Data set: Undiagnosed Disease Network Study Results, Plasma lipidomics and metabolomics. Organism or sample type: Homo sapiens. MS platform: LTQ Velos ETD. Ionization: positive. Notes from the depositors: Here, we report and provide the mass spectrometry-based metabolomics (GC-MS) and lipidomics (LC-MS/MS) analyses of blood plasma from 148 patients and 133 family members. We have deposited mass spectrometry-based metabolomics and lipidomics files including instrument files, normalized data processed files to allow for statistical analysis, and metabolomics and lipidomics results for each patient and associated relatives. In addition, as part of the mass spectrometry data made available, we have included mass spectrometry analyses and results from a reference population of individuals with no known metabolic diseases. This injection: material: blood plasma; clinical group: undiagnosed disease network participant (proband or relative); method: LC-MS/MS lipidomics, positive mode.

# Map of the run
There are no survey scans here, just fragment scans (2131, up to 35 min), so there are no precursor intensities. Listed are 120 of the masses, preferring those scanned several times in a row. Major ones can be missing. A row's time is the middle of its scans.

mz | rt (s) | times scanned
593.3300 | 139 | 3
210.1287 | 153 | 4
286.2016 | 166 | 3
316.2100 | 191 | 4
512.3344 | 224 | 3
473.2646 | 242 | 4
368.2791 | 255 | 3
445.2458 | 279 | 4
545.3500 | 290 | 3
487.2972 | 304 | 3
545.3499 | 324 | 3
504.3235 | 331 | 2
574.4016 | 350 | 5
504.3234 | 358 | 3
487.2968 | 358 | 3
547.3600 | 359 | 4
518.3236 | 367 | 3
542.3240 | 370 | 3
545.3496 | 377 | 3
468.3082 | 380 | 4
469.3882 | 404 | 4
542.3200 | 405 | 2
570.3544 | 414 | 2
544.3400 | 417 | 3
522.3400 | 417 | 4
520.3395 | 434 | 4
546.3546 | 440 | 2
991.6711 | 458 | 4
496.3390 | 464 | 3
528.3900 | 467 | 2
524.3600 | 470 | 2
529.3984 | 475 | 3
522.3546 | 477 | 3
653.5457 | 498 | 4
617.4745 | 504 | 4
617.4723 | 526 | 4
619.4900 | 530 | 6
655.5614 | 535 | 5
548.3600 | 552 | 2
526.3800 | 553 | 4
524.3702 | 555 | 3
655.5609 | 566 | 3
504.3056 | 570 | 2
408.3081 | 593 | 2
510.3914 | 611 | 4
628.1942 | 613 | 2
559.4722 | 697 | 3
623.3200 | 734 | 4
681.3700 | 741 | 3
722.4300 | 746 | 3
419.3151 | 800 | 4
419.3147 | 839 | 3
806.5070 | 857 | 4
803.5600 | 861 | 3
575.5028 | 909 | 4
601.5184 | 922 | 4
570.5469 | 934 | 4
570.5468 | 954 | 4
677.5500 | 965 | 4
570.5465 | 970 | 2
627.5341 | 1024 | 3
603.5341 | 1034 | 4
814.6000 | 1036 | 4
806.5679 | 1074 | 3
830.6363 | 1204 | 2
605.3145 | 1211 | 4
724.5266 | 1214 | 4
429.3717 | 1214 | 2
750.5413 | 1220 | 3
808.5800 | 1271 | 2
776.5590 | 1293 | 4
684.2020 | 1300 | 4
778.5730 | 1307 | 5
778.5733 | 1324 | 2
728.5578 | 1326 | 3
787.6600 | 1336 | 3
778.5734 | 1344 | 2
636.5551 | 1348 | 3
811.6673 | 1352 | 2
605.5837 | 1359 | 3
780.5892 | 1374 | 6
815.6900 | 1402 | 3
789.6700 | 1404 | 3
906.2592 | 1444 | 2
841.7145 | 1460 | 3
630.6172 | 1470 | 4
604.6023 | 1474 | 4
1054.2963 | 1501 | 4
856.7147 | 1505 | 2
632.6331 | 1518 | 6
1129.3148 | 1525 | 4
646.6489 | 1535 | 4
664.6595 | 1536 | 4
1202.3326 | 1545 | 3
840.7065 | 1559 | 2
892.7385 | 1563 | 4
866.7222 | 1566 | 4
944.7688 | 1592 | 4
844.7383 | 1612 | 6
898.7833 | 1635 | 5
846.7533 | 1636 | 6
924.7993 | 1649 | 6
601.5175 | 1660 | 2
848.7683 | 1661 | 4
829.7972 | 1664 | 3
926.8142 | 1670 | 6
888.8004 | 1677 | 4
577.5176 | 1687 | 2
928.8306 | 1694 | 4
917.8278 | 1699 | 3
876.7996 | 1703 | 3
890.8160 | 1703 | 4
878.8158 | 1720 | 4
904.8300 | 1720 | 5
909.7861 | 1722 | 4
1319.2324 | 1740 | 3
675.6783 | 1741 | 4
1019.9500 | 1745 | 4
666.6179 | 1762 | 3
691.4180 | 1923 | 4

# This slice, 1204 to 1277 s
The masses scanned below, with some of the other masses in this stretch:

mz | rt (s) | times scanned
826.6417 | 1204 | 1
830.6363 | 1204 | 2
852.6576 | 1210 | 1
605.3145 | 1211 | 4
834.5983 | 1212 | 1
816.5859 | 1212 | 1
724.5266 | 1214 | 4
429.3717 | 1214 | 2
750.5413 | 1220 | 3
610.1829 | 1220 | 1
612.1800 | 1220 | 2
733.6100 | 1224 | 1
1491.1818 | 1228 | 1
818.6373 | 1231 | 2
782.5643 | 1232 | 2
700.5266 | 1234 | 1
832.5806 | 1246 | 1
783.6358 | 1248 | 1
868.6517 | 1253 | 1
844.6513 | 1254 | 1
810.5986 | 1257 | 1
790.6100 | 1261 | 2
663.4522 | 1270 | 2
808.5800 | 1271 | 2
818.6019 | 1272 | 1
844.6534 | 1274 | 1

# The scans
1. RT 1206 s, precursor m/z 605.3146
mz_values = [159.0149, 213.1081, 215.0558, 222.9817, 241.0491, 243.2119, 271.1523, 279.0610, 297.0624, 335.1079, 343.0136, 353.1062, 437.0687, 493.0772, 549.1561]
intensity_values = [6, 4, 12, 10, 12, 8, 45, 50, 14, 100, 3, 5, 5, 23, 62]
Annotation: The ion is C33H51O6P2+. A better scan would help confirm this. Much of the strong signal is not assigned to this ion.

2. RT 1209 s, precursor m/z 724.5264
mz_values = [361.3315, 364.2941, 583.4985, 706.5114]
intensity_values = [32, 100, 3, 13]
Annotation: Tentative composition C41H75NO7P+. A better scan would help confirm this.

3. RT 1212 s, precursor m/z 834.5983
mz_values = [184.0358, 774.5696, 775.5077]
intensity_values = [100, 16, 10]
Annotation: The ion is C48H85NO8P+. Likely class: Glycerophospholipids. A better scan would help confirm this.
Fragment ions: 184.0358 C8H8O5+•

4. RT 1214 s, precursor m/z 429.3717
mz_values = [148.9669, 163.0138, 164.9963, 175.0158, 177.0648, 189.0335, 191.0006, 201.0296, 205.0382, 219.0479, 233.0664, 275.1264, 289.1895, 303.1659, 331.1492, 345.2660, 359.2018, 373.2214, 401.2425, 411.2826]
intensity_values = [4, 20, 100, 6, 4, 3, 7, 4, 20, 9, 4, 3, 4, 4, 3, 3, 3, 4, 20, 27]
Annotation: The ion is C29H49O2+. A better scan would help confirm this. Much of the strong signal is not assigned to this ion.

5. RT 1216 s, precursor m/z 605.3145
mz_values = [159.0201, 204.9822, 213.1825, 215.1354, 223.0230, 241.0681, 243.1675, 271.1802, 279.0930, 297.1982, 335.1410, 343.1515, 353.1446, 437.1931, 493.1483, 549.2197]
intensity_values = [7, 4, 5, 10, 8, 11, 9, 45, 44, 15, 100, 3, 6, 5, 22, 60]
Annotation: The ion is C33H51O6P2+. A better scan would help confirm this.

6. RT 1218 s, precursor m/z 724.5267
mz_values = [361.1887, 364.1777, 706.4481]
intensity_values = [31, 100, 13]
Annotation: Tentative composition C41H75NO7P+. A better scan would help confirm this.

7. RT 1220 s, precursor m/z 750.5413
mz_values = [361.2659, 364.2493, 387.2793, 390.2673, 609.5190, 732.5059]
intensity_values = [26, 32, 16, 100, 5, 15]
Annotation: Probably PE O-38:6, C43H76NO7P, as [M+H]+. A better scan would help confirm this.
Fragment ions: 364.2493 C21H34NO4+

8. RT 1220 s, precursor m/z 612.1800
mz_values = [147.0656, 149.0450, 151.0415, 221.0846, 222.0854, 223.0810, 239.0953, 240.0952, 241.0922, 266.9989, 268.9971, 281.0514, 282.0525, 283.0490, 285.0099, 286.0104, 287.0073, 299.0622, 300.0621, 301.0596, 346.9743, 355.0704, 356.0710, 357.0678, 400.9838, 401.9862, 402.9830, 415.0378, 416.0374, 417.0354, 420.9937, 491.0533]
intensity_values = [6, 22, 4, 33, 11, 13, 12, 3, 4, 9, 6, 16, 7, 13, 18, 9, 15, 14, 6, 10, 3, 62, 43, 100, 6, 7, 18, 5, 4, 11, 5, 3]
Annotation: By mass alone: 149.0450 C5H9O5+, 147.0656 C6H11O4+.

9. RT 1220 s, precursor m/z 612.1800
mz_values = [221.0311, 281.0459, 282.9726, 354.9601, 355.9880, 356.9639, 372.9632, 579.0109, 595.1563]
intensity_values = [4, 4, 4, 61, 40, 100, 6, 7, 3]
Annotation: Likely siloxane background ion. A better scan would help confirm this.

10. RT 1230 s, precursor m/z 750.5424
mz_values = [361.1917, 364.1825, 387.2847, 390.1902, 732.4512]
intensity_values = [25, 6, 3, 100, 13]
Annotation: Tentative composition C43H77NO7P+. A better scan would help confirm this.

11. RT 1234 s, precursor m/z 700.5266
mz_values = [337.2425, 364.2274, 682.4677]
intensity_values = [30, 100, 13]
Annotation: Tentative composition C39H75NO7P+. Likely class: Glycerophospholipids. A better scan would help confirm this.
Fragment ions: 364.2274 C24H30NO2+

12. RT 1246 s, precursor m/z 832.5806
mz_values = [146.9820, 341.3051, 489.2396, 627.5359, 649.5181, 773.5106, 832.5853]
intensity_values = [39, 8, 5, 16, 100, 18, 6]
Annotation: Tentatively the lipid PC 38:4 (C46H84NO8P, [M+Na]+).
Fragment ions: 146.9820 C2H5NaO4P+; 341.3051 C21H41O3+; 489.2396 C25H39NaO6P+; 627.5359 C41H71O4+; 773.5106 C43H75NaO8P+; 832.5853 C46H84NNaO8P+ precursor

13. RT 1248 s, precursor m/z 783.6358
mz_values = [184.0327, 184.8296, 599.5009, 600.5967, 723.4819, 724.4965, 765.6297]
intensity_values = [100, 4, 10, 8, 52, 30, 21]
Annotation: The ion is C45H88N2O6P+. A better scan would help confirm this.

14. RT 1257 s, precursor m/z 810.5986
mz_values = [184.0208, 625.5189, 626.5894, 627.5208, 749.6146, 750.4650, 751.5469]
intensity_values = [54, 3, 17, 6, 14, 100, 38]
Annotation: Tentative composition C46H85NO8P+.

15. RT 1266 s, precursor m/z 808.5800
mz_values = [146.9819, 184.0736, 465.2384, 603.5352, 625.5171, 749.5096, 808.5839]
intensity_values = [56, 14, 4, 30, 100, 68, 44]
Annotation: Tentative composition C44H84NNaO8P+. Likely class: Glycerophospholipids.
Fragment ions: 146.9819 C2H5NaO4P+; 603.5352 C39H71O4+; 749.5096 C41H75NaO8P+; 808.5839 C44H84NNaO8P+ precursor

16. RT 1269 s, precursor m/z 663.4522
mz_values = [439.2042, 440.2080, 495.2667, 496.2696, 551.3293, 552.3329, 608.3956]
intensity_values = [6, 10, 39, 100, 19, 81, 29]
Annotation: [M+H]+ of C42H63O4P, probably Tris(2,4-di-tert-butylphenyl)phosphate, CC(C)(C)c1ccc(OP(=O)(Oc2ccc(C(C)(C)C)cc2C(C)(C)C)Oc2ccc(C(C)(C)C)cc2C(C)(C)C)c(C(C)(C)C)c1.

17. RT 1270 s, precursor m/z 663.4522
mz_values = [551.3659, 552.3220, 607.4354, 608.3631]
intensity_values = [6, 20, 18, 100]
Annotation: The ion is C42H64O4P+. A better scan would help confirm this. Much of the strong signal is not assigned to this ion.

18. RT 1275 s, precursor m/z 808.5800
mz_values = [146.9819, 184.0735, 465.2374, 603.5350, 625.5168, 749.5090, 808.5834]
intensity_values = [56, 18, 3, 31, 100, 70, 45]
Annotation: Tentative composition C44H84NNaO8P+. Likely class: Glycerophospholipids.
Fragment ions: 146.9819 C2H5NaO4P+; 603.5350 C39H71O4+; 749.5090 C41H75NaO8P+; 808.5834 C44H84NNaO8P+ precursor

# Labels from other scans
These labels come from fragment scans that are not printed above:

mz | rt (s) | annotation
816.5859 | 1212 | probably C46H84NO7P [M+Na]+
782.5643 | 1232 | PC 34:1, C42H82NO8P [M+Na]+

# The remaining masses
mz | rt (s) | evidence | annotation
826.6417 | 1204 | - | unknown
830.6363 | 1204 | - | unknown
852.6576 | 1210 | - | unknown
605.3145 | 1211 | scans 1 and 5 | probably C33H51O6P2+ (the spectrum may be mixed)
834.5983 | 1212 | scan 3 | probably C48H85NO8P+
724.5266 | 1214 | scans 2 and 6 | tentatively C41H75NO7P+
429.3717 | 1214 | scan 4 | probably C29H49O2+ (the spectrum may be mixed)
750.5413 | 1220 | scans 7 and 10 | likely PE O-38:6, C43H76NO7P [M+H]+
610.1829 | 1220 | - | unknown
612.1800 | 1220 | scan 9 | probably a siloxane background ion
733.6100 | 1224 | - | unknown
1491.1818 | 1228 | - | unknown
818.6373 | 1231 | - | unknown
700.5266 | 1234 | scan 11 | tentatively C39H75NO7P+
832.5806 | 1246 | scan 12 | tentatively PC 38:4, C46H84NO8P [M+Na]+
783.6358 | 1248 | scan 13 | probably C45H88N2O6P+
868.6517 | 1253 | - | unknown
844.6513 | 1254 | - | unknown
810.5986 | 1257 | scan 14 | tentatively C46H85NO8P+
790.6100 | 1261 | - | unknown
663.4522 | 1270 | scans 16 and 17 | likely Tris(2,4-di-tert-butylphenyl)phosphate, C42H63O4P [M+H]+, usually a lab contaminant
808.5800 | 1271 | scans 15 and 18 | tentatively C44H84NNaO8P+
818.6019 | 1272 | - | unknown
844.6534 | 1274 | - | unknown